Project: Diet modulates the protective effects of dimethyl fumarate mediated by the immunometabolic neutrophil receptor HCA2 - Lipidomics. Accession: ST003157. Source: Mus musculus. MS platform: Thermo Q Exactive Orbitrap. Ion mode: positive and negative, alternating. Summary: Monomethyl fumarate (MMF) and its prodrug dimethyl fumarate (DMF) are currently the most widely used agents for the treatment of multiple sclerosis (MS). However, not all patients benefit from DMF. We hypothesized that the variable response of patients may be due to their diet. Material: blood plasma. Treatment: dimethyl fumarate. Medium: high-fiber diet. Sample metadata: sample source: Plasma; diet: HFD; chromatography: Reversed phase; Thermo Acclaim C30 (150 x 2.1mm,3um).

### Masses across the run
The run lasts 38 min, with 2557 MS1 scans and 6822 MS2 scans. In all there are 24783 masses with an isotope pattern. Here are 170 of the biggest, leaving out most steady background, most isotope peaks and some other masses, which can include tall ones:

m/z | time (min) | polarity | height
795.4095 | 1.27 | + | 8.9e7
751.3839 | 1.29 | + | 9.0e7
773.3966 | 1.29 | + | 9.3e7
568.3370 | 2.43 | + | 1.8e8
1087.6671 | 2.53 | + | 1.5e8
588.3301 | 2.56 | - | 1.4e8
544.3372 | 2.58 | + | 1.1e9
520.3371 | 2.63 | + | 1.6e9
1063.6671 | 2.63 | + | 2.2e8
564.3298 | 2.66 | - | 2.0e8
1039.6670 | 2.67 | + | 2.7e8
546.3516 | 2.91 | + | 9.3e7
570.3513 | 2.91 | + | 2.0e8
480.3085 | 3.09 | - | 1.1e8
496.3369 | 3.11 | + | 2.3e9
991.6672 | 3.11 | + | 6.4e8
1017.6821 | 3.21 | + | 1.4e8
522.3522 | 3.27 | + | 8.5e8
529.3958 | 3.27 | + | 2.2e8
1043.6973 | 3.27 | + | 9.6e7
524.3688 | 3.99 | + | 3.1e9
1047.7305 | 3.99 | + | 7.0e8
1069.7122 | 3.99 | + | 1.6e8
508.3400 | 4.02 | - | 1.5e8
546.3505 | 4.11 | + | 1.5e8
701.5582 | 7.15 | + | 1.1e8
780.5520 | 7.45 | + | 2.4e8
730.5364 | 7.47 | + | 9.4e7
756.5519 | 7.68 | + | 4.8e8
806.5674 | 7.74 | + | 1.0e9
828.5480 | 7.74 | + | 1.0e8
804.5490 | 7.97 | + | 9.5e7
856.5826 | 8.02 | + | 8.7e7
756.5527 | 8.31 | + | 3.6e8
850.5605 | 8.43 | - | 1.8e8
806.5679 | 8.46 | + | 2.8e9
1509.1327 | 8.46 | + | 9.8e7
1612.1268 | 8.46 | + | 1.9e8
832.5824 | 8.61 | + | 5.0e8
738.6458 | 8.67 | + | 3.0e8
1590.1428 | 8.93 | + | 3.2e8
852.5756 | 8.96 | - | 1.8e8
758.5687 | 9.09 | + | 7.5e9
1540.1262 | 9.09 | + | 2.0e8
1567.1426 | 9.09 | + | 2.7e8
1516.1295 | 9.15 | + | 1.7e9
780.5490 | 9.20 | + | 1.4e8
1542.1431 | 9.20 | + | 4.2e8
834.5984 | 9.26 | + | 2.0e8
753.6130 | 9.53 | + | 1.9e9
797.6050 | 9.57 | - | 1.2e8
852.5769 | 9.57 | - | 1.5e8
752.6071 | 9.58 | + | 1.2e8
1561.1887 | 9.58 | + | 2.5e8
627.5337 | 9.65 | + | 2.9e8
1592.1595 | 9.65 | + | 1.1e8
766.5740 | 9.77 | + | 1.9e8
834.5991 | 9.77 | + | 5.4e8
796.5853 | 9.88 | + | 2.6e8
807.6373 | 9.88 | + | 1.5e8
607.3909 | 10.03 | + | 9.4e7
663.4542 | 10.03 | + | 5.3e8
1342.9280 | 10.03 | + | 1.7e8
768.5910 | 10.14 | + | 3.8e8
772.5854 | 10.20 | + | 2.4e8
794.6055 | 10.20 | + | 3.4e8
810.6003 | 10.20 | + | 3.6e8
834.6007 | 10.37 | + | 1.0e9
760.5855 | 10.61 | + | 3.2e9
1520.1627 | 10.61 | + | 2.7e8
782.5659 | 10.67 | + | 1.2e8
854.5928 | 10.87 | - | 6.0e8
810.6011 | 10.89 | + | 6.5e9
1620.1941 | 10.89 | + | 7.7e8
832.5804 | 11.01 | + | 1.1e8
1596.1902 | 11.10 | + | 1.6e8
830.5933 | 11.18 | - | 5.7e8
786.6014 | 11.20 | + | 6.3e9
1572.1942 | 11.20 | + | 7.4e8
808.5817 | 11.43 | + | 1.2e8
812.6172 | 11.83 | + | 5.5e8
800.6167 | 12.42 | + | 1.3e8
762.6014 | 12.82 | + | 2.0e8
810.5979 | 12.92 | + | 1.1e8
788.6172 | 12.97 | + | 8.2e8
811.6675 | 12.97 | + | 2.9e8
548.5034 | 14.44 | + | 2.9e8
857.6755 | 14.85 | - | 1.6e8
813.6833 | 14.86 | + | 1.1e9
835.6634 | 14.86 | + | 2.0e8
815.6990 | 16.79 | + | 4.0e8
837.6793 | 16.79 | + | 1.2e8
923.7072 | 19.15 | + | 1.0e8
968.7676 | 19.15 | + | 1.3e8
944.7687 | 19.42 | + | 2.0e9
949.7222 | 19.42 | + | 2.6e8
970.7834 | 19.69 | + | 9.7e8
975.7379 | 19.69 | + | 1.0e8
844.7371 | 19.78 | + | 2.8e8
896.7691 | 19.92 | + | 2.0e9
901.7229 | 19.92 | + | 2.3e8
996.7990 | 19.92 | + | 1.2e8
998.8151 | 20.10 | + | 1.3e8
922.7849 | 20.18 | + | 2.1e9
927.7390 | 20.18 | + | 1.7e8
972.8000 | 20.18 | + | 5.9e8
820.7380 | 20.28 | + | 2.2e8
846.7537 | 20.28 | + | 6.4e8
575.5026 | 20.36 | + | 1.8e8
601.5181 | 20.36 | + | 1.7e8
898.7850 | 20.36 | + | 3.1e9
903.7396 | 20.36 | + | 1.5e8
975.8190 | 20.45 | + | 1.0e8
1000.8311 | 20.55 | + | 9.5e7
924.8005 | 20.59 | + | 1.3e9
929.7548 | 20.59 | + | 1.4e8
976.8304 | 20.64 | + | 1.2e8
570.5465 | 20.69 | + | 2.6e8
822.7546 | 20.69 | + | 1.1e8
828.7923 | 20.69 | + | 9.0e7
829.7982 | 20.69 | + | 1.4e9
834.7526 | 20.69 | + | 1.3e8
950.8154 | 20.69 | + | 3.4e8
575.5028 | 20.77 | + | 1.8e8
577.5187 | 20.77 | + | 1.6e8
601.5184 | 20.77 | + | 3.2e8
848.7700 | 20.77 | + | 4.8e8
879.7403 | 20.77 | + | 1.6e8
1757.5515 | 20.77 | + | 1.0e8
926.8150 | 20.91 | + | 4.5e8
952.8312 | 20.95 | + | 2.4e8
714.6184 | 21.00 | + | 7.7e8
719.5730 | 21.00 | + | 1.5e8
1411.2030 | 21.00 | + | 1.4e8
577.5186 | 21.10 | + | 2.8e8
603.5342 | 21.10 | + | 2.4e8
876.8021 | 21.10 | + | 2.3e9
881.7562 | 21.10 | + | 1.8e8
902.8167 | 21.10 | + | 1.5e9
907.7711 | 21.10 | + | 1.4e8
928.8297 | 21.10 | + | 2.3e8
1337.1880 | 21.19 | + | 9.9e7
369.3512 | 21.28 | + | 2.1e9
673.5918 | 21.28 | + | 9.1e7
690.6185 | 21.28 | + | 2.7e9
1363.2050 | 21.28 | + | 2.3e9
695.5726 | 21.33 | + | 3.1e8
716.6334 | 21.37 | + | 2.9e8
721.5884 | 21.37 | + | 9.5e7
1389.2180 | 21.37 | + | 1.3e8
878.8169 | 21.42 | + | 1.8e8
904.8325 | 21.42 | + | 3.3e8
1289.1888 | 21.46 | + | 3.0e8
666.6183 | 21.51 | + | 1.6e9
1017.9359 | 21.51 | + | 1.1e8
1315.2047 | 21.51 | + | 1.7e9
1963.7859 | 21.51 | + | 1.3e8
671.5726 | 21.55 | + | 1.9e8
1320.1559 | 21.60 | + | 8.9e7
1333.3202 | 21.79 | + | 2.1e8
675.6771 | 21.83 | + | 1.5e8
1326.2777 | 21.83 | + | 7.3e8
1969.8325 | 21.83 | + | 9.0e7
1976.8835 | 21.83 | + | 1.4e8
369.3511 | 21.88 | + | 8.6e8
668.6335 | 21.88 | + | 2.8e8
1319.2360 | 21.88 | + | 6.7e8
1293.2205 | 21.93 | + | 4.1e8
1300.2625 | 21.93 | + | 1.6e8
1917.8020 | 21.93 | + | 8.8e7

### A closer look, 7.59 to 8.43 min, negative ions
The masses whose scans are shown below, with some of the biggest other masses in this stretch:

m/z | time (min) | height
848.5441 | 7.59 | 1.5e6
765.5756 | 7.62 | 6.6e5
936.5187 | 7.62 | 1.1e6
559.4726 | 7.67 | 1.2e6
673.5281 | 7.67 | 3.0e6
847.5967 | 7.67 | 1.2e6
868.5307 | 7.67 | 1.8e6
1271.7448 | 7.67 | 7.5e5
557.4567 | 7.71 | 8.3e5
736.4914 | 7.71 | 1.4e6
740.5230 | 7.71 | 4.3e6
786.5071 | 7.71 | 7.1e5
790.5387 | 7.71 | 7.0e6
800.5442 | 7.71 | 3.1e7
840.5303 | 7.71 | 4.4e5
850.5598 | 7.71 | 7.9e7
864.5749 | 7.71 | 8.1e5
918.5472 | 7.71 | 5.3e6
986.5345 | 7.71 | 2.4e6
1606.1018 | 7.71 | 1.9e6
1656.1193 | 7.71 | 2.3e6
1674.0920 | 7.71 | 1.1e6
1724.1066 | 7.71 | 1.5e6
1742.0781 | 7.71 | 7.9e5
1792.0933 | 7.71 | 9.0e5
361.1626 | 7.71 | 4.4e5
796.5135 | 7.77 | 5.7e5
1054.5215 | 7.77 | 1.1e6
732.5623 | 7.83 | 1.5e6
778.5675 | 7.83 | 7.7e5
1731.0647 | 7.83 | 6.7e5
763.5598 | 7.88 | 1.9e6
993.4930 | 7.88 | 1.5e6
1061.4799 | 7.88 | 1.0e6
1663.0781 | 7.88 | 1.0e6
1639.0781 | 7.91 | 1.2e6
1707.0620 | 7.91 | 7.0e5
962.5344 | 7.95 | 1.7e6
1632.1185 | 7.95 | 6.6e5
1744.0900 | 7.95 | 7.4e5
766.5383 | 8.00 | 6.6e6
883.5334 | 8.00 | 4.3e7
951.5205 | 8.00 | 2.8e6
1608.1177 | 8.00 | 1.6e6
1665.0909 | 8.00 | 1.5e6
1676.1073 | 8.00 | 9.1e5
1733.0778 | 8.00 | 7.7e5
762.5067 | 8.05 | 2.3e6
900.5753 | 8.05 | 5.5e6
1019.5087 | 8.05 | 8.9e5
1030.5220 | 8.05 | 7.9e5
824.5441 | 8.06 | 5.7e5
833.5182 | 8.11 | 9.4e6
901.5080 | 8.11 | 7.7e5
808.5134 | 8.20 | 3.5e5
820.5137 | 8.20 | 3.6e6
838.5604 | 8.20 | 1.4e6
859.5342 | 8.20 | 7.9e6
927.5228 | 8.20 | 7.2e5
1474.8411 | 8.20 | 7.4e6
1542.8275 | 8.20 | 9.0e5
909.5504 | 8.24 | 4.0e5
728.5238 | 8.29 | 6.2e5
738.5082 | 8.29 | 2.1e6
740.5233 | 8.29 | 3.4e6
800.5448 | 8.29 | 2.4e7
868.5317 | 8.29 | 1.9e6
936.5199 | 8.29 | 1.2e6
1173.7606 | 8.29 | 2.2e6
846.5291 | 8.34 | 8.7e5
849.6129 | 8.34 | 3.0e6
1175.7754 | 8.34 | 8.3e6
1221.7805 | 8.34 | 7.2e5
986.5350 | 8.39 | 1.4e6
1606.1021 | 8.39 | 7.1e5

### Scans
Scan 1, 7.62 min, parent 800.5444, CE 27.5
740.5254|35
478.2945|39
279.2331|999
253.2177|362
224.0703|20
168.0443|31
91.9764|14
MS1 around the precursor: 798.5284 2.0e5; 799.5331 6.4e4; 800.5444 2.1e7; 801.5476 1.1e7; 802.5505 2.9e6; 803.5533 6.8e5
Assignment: PC 16:1_18:2, C42H78NO8P, [M+HCOO]-; phosphatidylcholine by its class-specific fragments.
Peak assignments: 279.2331 = C18H31O2-; 253.2177 = C16H29O2-

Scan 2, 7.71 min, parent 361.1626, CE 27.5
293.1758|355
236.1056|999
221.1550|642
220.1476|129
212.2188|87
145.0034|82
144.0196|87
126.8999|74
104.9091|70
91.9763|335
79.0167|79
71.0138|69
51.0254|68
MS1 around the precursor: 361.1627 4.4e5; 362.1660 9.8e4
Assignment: C18H26NaO6-; most likely C17H26O4 as [M-H+HCOONa]-. No structure assigned. This ion alone may not settle the call. Confidence 0.81.
Peak assignments: 236.1056 = C13H16O4-•; 221.1550 = C14H21O2-; 220.1476 = C14H20O2-•; 79.0167 = C3H4NaO-; 71.0138 = C3H3O2-; 51.0254 = C4H3-

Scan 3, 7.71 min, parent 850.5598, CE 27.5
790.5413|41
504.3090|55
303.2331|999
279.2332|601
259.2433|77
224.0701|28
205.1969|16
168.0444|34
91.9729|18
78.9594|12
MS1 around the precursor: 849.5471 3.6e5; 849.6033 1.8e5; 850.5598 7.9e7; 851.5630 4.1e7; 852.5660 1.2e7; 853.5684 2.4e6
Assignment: Level 3: PC 18:2_20:4 | C46H80NO8P | [M+HCOO]-. Chain lengths come from the fragments; sn-positions and double-bond positions are open.
Peak assignments: 790.5413 = C45H77NO8P- (loss of C2H4O2); 504.3090 = C25H47NO7P-; 303.2331 = C20H31O2-; 279.2332 = C18H31O2-; 259.2433 = C19H31-

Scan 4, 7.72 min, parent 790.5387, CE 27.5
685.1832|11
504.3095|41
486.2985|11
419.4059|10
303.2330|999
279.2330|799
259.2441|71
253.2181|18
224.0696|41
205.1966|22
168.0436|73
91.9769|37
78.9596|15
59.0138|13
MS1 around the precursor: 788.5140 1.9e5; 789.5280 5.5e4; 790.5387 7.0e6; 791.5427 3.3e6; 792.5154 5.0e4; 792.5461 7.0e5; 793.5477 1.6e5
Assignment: C45H77NO8P-; most likely C45H78NO8P as [M-H]-. No structure assigned. Confidence 0.98. Likely class: Glycerophospholipids.
Peak assignments: 504.3095 = C25H47NO7P-; 303.2330 = C20H31O2-; 279.2330 = C18H31O2-; 259.2441 = C19H31-; 224.0696 = C7H15NO5P-; 168.0436 = C4H11NO4P-

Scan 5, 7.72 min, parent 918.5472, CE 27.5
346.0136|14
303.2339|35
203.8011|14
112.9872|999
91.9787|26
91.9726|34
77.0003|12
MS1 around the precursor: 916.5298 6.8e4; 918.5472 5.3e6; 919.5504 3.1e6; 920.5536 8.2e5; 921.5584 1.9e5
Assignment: Appears at about the same time as scan 3, and together they fit one molecule, C46H80NO8P, as [M+HCOO]- there and [M+HCOO+HCOONa]- here. The ion is then C48H82NNaO12P-.

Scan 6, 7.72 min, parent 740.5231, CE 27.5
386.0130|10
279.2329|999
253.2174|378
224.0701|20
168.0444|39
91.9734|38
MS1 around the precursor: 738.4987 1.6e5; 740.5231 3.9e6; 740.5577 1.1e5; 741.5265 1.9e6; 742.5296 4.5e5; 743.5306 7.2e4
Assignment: C41H75NO8P-; most likely C41H76NO8P as [M-H]-. No structure assigned. Confidence 1.00. Likely class: Glycerophospholipids.
Peak assignments: 279.2329 = C18H31O2-; 253.2174 = C16H29O2-

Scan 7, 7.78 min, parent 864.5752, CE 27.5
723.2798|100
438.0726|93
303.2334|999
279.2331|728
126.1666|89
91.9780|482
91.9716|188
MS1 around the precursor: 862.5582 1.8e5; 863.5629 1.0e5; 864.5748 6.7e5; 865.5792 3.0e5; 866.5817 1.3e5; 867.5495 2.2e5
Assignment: Ion formula probably C48H83NO10P-.
Peak assignments: 303.2334 = C20H31O2-; 279.2331 = C18H31O2-

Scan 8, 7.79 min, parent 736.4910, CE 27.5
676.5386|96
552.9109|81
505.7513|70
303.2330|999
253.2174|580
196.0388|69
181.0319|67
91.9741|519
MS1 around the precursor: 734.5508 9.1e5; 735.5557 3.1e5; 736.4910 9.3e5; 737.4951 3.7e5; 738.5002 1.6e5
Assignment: [M-H]- of PE 16:1_20:4, C41H72NO8P (rule-based lipid annotation). Double-bond positions are not determined.
Peak assignments: 303.2330 = C20H31O2-; 253.2174 = C16H29O2-; 196.0388 = C5H11NO5P-

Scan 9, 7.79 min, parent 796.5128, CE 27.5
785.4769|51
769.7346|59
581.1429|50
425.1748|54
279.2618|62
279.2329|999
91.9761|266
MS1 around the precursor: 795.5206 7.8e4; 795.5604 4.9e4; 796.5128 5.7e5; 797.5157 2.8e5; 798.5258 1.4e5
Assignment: Likely the lipid PE 38:5;O2 (C43H76NO10P, [M-H]-). Confidence 0.70.
Peak assignments: 279.2329 = C18H31O2-

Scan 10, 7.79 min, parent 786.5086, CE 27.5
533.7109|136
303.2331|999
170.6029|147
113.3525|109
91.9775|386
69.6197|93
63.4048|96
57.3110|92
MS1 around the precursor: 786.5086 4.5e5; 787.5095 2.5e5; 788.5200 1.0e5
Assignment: Likely the lipid PE 40:8 (C45H74NO8P, [M-H]-). Confidence 0.81.
Peak assignments: 303.2331 = C20H31O2-

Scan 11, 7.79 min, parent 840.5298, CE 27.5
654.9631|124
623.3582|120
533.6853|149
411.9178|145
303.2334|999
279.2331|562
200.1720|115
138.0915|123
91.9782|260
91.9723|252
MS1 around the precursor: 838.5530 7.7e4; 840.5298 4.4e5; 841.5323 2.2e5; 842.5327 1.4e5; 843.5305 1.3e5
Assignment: Elutes with scan 3, and the two masses fit one molecule, C46H80NO8P, as [M+HCOO]- there and [M+Cl]- here. That would make the ion C46H80ClNO8P-.
Peak assignments: 303.2334 = C20H31O2-; 279.2331 = C18H31O2-

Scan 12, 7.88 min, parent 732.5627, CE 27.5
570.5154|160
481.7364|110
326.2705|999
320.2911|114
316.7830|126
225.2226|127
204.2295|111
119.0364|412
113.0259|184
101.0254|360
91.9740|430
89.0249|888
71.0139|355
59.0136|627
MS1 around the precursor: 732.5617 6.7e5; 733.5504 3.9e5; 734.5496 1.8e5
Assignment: Likely the lipid HexCer 34:0;O4 (C40H79NO10, [M-H]-). Confidence 0.88.
Peak assignments: 570.5154 = C34H68NO5-; 326.2705 = C19H36NO3-; 225.2226 = C15H29O-; 119.0364 = C4H7O4-; 113.0259 = C5H5O3-; 101.0254 = C4H5O3-; 89.0249 = C3H5O3-; 71.0139 = C3H3O2-; 59.0136 = C2H3O2-

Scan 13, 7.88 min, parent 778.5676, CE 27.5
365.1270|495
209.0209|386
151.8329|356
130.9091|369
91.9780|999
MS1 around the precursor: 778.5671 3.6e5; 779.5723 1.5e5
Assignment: Appears at about the same time as scan 12, and together they fit one molecule, C40H79NO10, as [M-H]- there and [M+HCOO]- here. So this ion is probably C41H80NO12-.

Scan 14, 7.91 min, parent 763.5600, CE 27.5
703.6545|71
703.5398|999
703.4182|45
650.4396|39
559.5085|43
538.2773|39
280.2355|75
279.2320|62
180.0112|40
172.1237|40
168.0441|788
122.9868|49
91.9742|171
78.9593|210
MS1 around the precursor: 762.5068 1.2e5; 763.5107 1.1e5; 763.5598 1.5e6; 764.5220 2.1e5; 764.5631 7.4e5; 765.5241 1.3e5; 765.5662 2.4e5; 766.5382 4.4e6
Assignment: C40H80N2O9P-; most likely C39H79N2O7P as [M+HCOO]-. No structure assigned. Confidence 0.87.
Peak assignments: 703.5398 = C38H76N2O7P- (loss of C2H4O2); 279.2320 = C18H31O2-; 168.0441 = C4H11NO4P-; 122.9868 = C2H4O4P-; 78.9593 = O3P-

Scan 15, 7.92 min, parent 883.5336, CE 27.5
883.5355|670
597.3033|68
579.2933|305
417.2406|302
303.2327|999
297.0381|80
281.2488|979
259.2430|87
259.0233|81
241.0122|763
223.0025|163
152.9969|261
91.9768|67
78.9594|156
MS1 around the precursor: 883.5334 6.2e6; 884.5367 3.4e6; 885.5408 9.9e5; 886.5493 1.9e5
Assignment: Lipid: PI 18:1_20:4 (C47H81O13P, [M-H]-).
Peak assignments: 883.5355 = precursor; 597.3033 = C27H50O12P-; 579.2933 = C27H48O11P-; 417.2406 = C21H38O6P-; 303.2327 = C20H31O2-; 297.0381 = C9H14O9P-; 281.2488 = C18H33O2-; 259.2430 = C19H31-; 259.0233 = C6H12O9P-; 241.0122 = C6H10O8P-; 223.0025 = C6H8O7P-; 152.9969 = C3H6O5P-; 78.9594 = O3P-

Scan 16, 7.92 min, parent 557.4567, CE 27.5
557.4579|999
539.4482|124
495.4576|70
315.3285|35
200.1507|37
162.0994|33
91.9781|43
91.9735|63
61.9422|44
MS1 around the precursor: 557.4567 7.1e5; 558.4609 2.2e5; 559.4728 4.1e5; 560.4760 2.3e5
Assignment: C36H61O4-; most likely C36H62O4 as [M-H]-. No structure assigned. Confidence 0.83. Likely class: Fatty Acyls.
Chance of each structure for C36H62O4 [M-H]-: CCCCCC1C=CC2C(C=CC(CCCCCCCC(=O)O)C2CCCCCCCC(=O)O)C1CCCCC 12%; CCCCCC1C=C2C(C=CC(CCCCCCCC(=O)O)C2CCCCCCCC(=O)O)CC1CCCCC 5%; CCCCCC1C=CC2CC(CCCCCCCC(=O)O)C(CCCCCCCC(=O)O)=CC2C1CCCCC 3%; something else 80%
Peak assignments: 557.4579 = precursor; 539.4482 = C36H59O3- (loss of H2O); 495.4576 = C35H59O- (loss of CH2O3); 315.3285 = C20H43O2-

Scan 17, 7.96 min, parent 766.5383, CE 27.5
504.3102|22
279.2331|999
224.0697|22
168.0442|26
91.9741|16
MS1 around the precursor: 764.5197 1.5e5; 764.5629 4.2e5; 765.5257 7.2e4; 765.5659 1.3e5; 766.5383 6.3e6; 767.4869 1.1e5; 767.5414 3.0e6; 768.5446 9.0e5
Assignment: C43H77NO8P-; most likely C43H78NO8P as [M-H]-. No structure assigned. Confidence 0.99. Likely class: Glycerophospholipids.
Chance of each structure: CCCCCC=CCC=CCCCCCCCC(=O)OCC(COP(=O)(O)OCCN(C)C)OC(=O)CCCCCCCC=CCC=CCCCCC as [M-H]- 20%; CCCCCC=CCC=CCCCCCCCC(=O)OCC(OC(=O)CCCCCCCC=CCC=CCCCCC)OP(=O)(O)OCC[N+](C)(C)C as [M-H]- 4%; something else 76%
Peak assignments: 279.2331 = C18H31O2-

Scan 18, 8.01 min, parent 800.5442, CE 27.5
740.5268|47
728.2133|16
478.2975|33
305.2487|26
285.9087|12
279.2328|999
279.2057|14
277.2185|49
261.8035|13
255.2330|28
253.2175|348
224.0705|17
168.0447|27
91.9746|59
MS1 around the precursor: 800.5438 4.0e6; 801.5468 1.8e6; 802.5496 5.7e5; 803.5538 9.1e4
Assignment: The fragments point to phosphatidylcholine: PC 16:1_18:2, C42H78NO8P, [M+HCOO]-. Double-bond positions are not determined.
Peak assignments: 740.5268 = C41H75NO8P- (loss of C2H4O2); 279.2328 = C18H31O2-; 277.2185 = C18H29O2-; 253.2175 = C16H29O2-

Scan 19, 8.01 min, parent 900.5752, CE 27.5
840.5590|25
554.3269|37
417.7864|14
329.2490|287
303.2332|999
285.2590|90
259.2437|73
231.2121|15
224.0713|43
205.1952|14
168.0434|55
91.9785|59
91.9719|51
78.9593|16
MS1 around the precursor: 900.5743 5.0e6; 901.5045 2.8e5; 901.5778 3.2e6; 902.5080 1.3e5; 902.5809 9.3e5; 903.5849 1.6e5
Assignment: C51H83NO10P-; most likely C50H82NO8P as [M+HCOO]-. No structure assigned. Confidence 0.97. Likely class: Glycerophospholipids.
Peak assignments: 329.2490 = C22H33O2-; 303.2332 = C20H31O2-; 285.2590 = C21H33-; 259.2437 = C19H31-; 168.0434 = C4H11NO4P-

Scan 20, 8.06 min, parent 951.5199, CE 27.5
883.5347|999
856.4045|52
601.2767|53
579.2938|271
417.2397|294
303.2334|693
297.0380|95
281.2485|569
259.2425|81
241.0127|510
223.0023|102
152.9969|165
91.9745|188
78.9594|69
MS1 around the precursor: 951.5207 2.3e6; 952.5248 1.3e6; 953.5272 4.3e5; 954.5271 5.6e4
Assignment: Comes out with scan 15, and the two masses fit one molecule, C47H81O13P, as [M-H]- there and [M-H+HCOONa]- here. Lipid PI 38:5 (C47H81O13P, [M-H+HCOONa]-); chains and positions are not fixed. This ion alone may not settle the call. Confidence 0.92.
Peak assignments: 78.9594 = O3P-

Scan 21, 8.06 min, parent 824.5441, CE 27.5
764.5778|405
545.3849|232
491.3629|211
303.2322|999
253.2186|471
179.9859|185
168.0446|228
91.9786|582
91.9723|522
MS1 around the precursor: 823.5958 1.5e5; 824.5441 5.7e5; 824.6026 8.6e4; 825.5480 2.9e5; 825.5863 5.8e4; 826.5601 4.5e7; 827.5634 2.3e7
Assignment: Lipid PC 36:5 (C44H78NO8P, [M+HCOO]-); chains and positions are not fixed. Confidence 0.90.
Peak assignments: 303.2322 = C20H31O2-; 253.2186 = C16H29O2-; 168.0446 = C4H11NO4P-

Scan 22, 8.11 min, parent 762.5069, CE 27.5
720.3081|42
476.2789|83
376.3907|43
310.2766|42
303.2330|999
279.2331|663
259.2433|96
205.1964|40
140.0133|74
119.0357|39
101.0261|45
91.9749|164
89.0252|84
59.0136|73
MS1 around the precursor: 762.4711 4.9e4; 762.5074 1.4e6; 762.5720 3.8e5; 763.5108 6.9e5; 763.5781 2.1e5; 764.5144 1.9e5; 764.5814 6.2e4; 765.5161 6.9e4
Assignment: PE 18:2_20:4, C43H74NO8P, [M-H]-; phosphatidylethanolamine by its class-specific fragments.
Peak assignments: 476.2789 = C23H43NO7P-; 310.2766 = C19H36NO2-; 303.2330 = C20H31O2-; 279.2331 = C18H31O2-; 259.2433 = C19H31-; 140.0133 = C2H7NO4P-; 89.0252 = C3H5O3-; 59.0136 = C2H3O2-

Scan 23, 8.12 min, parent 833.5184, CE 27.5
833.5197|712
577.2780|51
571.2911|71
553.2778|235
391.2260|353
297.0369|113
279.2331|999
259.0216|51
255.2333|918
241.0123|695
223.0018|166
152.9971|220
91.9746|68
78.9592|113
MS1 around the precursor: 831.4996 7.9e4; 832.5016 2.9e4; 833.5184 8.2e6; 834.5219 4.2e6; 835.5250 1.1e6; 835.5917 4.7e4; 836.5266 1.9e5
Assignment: Lipid: PI 16:0_18:2 (C43H79O13P, [M-H]-). Double-bond positions are not determined.
Peak assignments: 833.5197 = precursor; 577.2780 = C27H46O11P-; 571.2911 = C25H48O12P-; 553.2778 = C25H46O11P-; 391.2260 = C19H36O6P-; 279.2331 = C18H31O2-; 255.2333 = C16H31O2-; 241.0123 = C6H10O8P-; 223.0018 = C6H8O7P-; 152.9971 = C3H6O5P-; 78.9592 = O3P-

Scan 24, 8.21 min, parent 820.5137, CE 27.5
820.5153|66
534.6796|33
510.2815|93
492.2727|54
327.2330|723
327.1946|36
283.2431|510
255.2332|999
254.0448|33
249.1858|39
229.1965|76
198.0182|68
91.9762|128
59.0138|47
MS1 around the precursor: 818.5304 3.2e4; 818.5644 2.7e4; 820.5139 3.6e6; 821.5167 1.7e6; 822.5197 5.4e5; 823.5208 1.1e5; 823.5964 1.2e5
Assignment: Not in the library, but it fragments like PE 38:6 offset by +58.0055 = +C2H2O2. Ion C45H75NO10P-, neutral C45H76NO10P.
Peak assignments: 820.5153 = precursor; 492.2727 = C23H43NO8P-; 283.2431 = C21H31-; 255.2332 = C16H31O2-; 249.1858 = C16H25O2-; 229.1965 = C17H25-; 198.0182 = C4H9NO6P-

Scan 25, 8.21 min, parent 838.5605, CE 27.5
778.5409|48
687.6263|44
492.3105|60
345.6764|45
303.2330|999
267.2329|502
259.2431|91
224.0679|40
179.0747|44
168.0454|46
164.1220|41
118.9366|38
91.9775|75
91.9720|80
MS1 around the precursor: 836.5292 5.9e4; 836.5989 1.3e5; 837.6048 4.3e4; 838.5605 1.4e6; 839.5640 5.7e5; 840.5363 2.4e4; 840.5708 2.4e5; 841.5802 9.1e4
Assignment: [M+HCOO]- of PC 17:1_20:4, C45H80NO8P (rule-based lipid annotation).
Peak assignments: 778.5409 = C44H77NO8P- (loss of C2H4O2); 492.3105 = C24H47NO7P-; 303.2330 = C20H31O2-; 267.2329 = C17H31O2-; 259.2431 = C19H31-; 168.0454 = C11H6NO-

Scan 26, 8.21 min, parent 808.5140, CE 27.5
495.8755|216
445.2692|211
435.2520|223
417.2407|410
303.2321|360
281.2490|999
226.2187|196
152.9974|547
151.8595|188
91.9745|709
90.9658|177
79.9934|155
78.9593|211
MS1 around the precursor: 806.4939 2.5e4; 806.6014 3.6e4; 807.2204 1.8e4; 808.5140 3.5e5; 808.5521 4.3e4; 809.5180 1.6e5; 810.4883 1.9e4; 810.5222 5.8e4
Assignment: The ion is C44H75NO10P-. Confidence 0.98. Likely class: Glycerophospholipids.
Peak assignments: 435.2520 = C21H40O7P-; 417.2407 = C21H38O6P-; 303.2321 = C20H31O2-; 281.2490 = C18H33O2-; 226.2187 = C14H28NO-; 152.9974 = C3H6O5P-; 78.9593 = O3P-

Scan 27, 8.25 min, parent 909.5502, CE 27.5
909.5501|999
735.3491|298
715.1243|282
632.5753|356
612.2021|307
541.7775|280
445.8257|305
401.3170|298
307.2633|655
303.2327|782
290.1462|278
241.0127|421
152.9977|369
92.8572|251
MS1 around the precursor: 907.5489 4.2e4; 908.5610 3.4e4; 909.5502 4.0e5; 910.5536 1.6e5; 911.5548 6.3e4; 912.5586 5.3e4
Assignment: phosphatidylinositol; PI 20:2_20:4; C49H83O13P; [M-H]-. Chain lengths come from the fragments; sn-positions and double-bond positions are open.
Peak assignments: 909.5501 = precursor; 632.5753 = C41H76O4-•; 307.2633 = C20H35O2-; 303.2327 = C20H31O2-; 241.0127 = C6H10O8P-

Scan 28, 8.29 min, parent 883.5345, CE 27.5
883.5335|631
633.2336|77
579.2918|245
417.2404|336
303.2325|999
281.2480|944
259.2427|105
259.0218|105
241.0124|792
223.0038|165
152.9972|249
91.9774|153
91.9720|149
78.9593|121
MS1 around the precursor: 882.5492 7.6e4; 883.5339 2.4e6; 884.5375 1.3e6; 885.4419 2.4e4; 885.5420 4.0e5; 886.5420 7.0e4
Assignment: phosphatidylinositol; PI 18:1_20:4; C47H81O13P; [M-H]-.
Peak assignments: 883.5335 = precursor; 579.2918 = C27H48O11P-; 417.2404 = C21H38O6P-; 303.2325 = C20H31O2-; 281.2480 = C18H33O2-; 259.2427 = C19H31-; 259.0218 = C6H12O9P-; 241.0124 = C6H10O8P-; 152.9972 = C3H6O5P-; 78.9593 = O3P-

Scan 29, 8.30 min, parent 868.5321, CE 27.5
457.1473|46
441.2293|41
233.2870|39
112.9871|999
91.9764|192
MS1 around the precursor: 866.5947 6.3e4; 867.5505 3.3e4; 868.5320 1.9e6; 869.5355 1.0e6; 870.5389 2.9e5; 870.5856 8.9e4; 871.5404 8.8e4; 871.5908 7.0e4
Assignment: The ion is C44H80NNaO12P-. This ion alone may not settle the call. Confidence 0.95.
Peak assignments: 112.9871 = C2H2NaO4-

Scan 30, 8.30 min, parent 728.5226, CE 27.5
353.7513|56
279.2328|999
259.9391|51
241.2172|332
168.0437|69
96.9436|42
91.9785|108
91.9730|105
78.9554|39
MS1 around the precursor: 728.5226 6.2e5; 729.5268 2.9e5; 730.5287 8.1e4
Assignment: C40H75NO8P-; most likely C40H76NO8P as [M-H]-. No structure assigned. Confidence 0.97. Likely class: Glycerophospholipids.
Chance of each structure for C40H76NO8P [M-H]-: PE-NMe2(15:0/18:2(9Z,12Z)), CCCCCC=CCC=CCCCCCCCC(=O)OC(COC(=O)CCCCCCCCCCCCCC)COP(=O)(O)OCCN(C)C 18%; PE-NMe2(18:2(9Z,12Z)/15:0), CCCCCC=CCC=CCCCCCCCC(=O)OCC(COP(=O)(O)OCCN(C)C)OC(=O)CCCCCCCCCCCCCC 15%; something else 67%
Peak assignments: 279.2328 = C18H31O2-; 241.2172 = C15H29O2-; 168.0437 = C4H11NO4P-

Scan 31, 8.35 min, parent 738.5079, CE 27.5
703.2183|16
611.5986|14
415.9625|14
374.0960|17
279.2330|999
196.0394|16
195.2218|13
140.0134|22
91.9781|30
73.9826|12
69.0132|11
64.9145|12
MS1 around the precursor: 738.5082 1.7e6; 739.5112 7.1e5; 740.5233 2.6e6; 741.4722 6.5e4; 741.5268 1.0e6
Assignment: Fragments are those of a phosphatidylethanolamine. Mass fits PE 18:2_18:2, C41H74NO8P, as [M-H]-.
Peak assignments: 279.2330 = C18H31O2-

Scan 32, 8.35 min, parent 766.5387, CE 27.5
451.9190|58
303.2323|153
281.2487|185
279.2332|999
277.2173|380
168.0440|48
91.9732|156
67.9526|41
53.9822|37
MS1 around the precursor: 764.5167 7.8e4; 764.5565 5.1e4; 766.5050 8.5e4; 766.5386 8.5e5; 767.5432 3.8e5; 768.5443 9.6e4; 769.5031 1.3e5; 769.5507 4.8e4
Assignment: C43H77NO8P-; most likely C43H78NO8P as [M-H]-. No structure assigned. Confidence 0.99. Likely class: Glycerophospholipids.
Peak assignments: 303.2323 = C20H31O2-; 281.2487 = C18H33O2-; 279.2332 = C18H31O2-; 277.2173 = C18H29O2-; 168.0440 = C4H11NO4P-

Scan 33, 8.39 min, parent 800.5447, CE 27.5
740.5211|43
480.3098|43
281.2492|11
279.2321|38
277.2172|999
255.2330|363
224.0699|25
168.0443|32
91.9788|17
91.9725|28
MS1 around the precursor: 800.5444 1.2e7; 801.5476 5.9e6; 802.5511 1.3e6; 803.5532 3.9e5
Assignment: [M+HCOO]- of PC 16:0_18:3, C42H78NO8P (rule-based lipid annotation).
Peak assignments: 740.5211 = C41H75NO8P- (loss of C2H4O2); 480.3098 = C23H47NO7P-; 277.2172 = C18H29O2-; 255.2330 = C16H31O2-

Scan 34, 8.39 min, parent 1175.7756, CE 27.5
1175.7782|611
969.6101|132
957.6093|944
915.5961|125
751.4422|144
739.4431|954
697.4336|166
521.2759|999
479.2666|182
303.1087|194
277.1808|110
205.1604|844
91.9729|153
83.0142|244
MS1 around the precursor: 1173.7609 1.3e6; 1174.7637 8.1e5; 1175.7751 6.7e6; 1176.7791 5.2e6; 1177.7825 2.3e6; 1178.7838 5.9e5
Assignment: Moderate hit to Antioxidant 1010, CC(C)(C)c1cc(CCC(=O)OCC(COC(=O)CCc2cc(C(C)(C)C)c(O)c(C(C)(C)C)c2)(COC(=O)CCc2cc(C(C)(C)C)c(O)c(C(C)(C)C)c2)COC(=O)CCc2cc(C(C)(C)C)c(O)c(C(C)(C)C)c2)cc(C(C)(C)C)c1O; C73H108O12 as [M-H]-. The formula is firmer than the structure. Compound class: Organic acids and derivatives / Carboxylic acids and derivatives.
Peak assignments: 1175.7782 = precursor; 969.6101 = C59H85O11-; 957.6093 = C58H85O11-; 915.5961 = C56H83O10-; 751.4422 = C44H63O10-; 277.1808 = C17H25O3-; 205.1604 = C14H21O-; 83.0142 = C4H3O2-

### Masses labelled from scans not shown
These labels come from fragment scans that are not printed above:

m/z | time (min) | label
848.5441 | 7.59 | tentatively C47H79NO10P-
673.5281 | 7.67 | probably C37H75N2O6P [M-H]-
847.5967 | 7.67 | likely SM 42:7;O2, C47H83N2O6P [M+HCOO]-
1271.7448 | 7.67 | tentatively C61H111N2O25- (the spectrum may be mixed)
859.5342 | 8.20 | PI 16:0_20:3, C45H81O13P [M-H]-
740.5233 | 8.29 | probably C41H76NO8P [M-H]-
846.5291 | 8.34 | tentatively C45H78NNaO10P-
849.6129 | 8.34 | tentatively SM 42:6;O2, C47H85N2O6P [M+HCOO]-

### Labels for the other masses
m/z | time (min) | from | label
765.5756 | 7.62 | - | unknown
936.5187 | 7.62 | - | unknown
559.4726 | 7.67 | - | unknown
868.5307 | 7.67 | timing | probably [M+HCOO+HCOONa]- of the molecule that gives 800.5442 (PC 16:1_18:2)
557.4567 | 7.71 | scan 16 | probably C36H62O4 [M-H]-
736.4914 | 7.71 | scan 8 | PE 16:1_20:4, C41H72NO8P [M-H]-
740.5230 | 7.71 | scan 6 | probably C41H76NO8P [M-H]-
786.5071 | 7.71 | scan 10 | likely PE 40:8, C45H74NO8P [M-H]-
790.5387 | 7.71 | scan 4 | probably C45H78NO8P [M-H]-
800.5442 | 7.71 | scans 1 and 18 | PC 16:1_18:2, C42H78NO8P [M+HCOO]-
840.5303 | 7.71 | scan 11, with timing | probably [M+Cl]- of the molecule that gives 850.5598 (PC 18:2_20:4)
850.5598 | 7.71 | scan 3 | PC 18:2_20:4, C46H80NO8P [M+HCOO]-
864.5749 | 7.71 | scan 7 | tentatively C48H83NO10P-
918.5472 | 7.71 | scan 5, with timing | probably [M+HCOO+HCOONa]- of the molecule that gives 850.5598 (PC 18:2_20:4)
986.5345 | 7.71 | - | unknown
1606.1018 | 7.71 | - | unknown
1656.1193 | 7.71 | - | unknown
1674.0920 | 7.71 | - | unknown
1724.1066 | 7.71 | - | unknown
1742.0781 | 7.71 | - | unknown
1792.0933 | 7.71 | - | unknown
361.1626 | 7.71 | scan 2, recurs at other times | probably C17H26O4 [M-H+HCOONa]- (perhaps background, or a peak's tail)
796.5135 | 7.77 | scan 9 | likely PE 38:5;O2, C43H76NO10P [M-H]-
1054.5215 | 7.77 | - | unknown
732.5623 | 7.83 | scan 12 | likely HexCer 34:0;O4, C40H79NO10 [M-H]-
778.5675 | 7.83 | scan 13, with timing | probably [M+HCOO]- of the molecule that gives 732.5623 (likely HexCer 34:0;O4)
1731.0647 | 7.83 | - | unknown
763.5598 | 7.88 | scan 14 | probably C39H79N2O7P [M+HCOO]-
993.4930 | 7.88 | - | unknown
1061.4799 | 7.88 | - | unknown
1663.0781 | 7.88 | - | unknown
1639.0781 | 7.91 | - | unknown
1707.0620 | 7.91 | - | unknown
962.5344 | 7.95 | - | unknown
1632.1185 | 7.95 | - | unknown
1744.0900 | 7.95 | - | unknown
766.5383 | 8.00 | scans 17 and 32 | probably C43H78NO8P [M-H]-
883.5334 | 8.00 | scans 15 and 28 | PI 18:1_20:4, C47H81O13P [M-H]-
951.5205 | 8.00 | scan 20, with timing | probably [M-H+HCOONa]- of the molecule that gives 883.5334 (PI 18:1_20:4)
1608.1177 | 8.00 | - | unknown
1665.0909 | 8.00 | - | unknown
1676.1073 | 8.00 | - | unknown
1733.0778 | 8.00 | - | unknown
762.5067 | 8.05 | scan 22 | PE 18:2_20:4, C43H74NO8P [M-H]-
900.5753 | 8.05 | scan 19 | probably C50H82NO8P [M+HCOO]-
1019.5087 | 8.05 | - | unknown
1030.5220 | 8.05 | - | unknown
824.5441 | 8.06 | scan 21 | PC 36:5, C44H78NO8P [M+HCOO]-
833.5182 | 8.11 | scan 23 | PI 16:0_18:2, C43H79O13P [M-H]-
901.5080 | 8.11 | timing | probably [M-H+HCOONa]- of the molecule that gives 833.5182 (PI 16:0_18:2)
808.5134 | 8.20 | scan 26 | C44H75NO10P-
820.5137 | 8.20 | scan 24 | C45H75NO10P-
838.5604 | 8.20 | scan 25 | PC 17:1_20:4, C45H80NO8P [M+HCOO]-
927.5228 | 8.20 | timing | probably [M-H+HCOONa]- of the molecule that gives 859.5342 (PI 16:0_20:3)
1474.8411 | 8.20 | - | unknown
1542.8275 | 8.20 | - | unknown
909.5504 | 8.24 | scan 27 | PI 20:2_20:4, C49H83O13P [M-H]-
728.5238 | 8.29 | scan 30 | probably C40H76NO8P [M-H]-
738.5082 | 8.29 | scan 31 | PE 18:2_18:2, C41H74NO8P [M-H]-
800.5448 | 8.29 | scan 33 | PC 16:0_18:3, C42H78NO8P [M+HCOO]-
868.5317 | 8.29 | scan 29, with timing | probably [M+HCOO+HCOONa]- of the molecule that gives 800.5448 (PC 16:0_18:3)
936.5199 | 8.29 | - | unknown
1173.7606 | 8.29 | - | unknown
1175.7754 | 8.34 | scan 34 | tentatively Antioxidant 1010 or an isomer, C73H108O12 [M-H]-, usually a lab contaminant
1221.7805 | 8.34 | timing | probably [M+HCOO]- of the molecule that gives 1175.7754 (tentatively Antioxidant 1010 or an isomer), usually a lab contaminant
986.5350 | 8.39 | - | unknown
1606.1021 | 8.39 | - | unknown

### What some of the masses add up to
- At 7.71 min, 3 masses probably come from one molecule, PC 18:2_20:4 (C46H80NO8P): 850.5598 [M+HCOO]-, 840.5303 [M+Cl]- and 918.5472 [M+HCOO+HCOONa]-.
- At 7.71 min, 2 masses probably come from one molecule, PC 16:1_18:2 (C42H78NO8P): 800.5442 [M+HCOO]- and 868.5307 [M+HCOO+HCOONa]-.
- At 7.83 min, 2 masses probably come from one molecule, likely HexCer 34:0;O4 (C40H79NO10): 732.5623 [M-H]- and 778.5675 [M+HCOO]-.
- At 8.00 min, 2 masses probably come from one molecule, PI 18:1_20:4 (C47H81O13P): 883.5334 [M-H]- and 951.5205 [M-H+HCOONa]-.
- At 8.11 min, 2 masses probably come from one molecule, PI 16:0_18:2 (C43H79O13P): 833.5182 [M-H]- and 901.5080 [M-H+HCOONa]-.
- At 8.20 min, 2 masses probably come from one molecule, PI 16:0_20:3 (C45H81O13P): 859.5342 [M-H]- and 927.5228 [M-H+HCOONa]-.
- At 8.29 min, 2 masses probably come from one molecule, PC 16:0_18:3 (C42H78NO8P): 800.5448 [M+HCOO]- and 868.5317 [M+HCOO+HCOONa]-.
- At 8.34 min, 2 masses probably come from one molecule, tentatively Antioxidant 1010 or an isomer (C73H108O12), usually a lab contaminant: 1175.7754 [M-H]- and 1221.7805 [M+HCOO]-.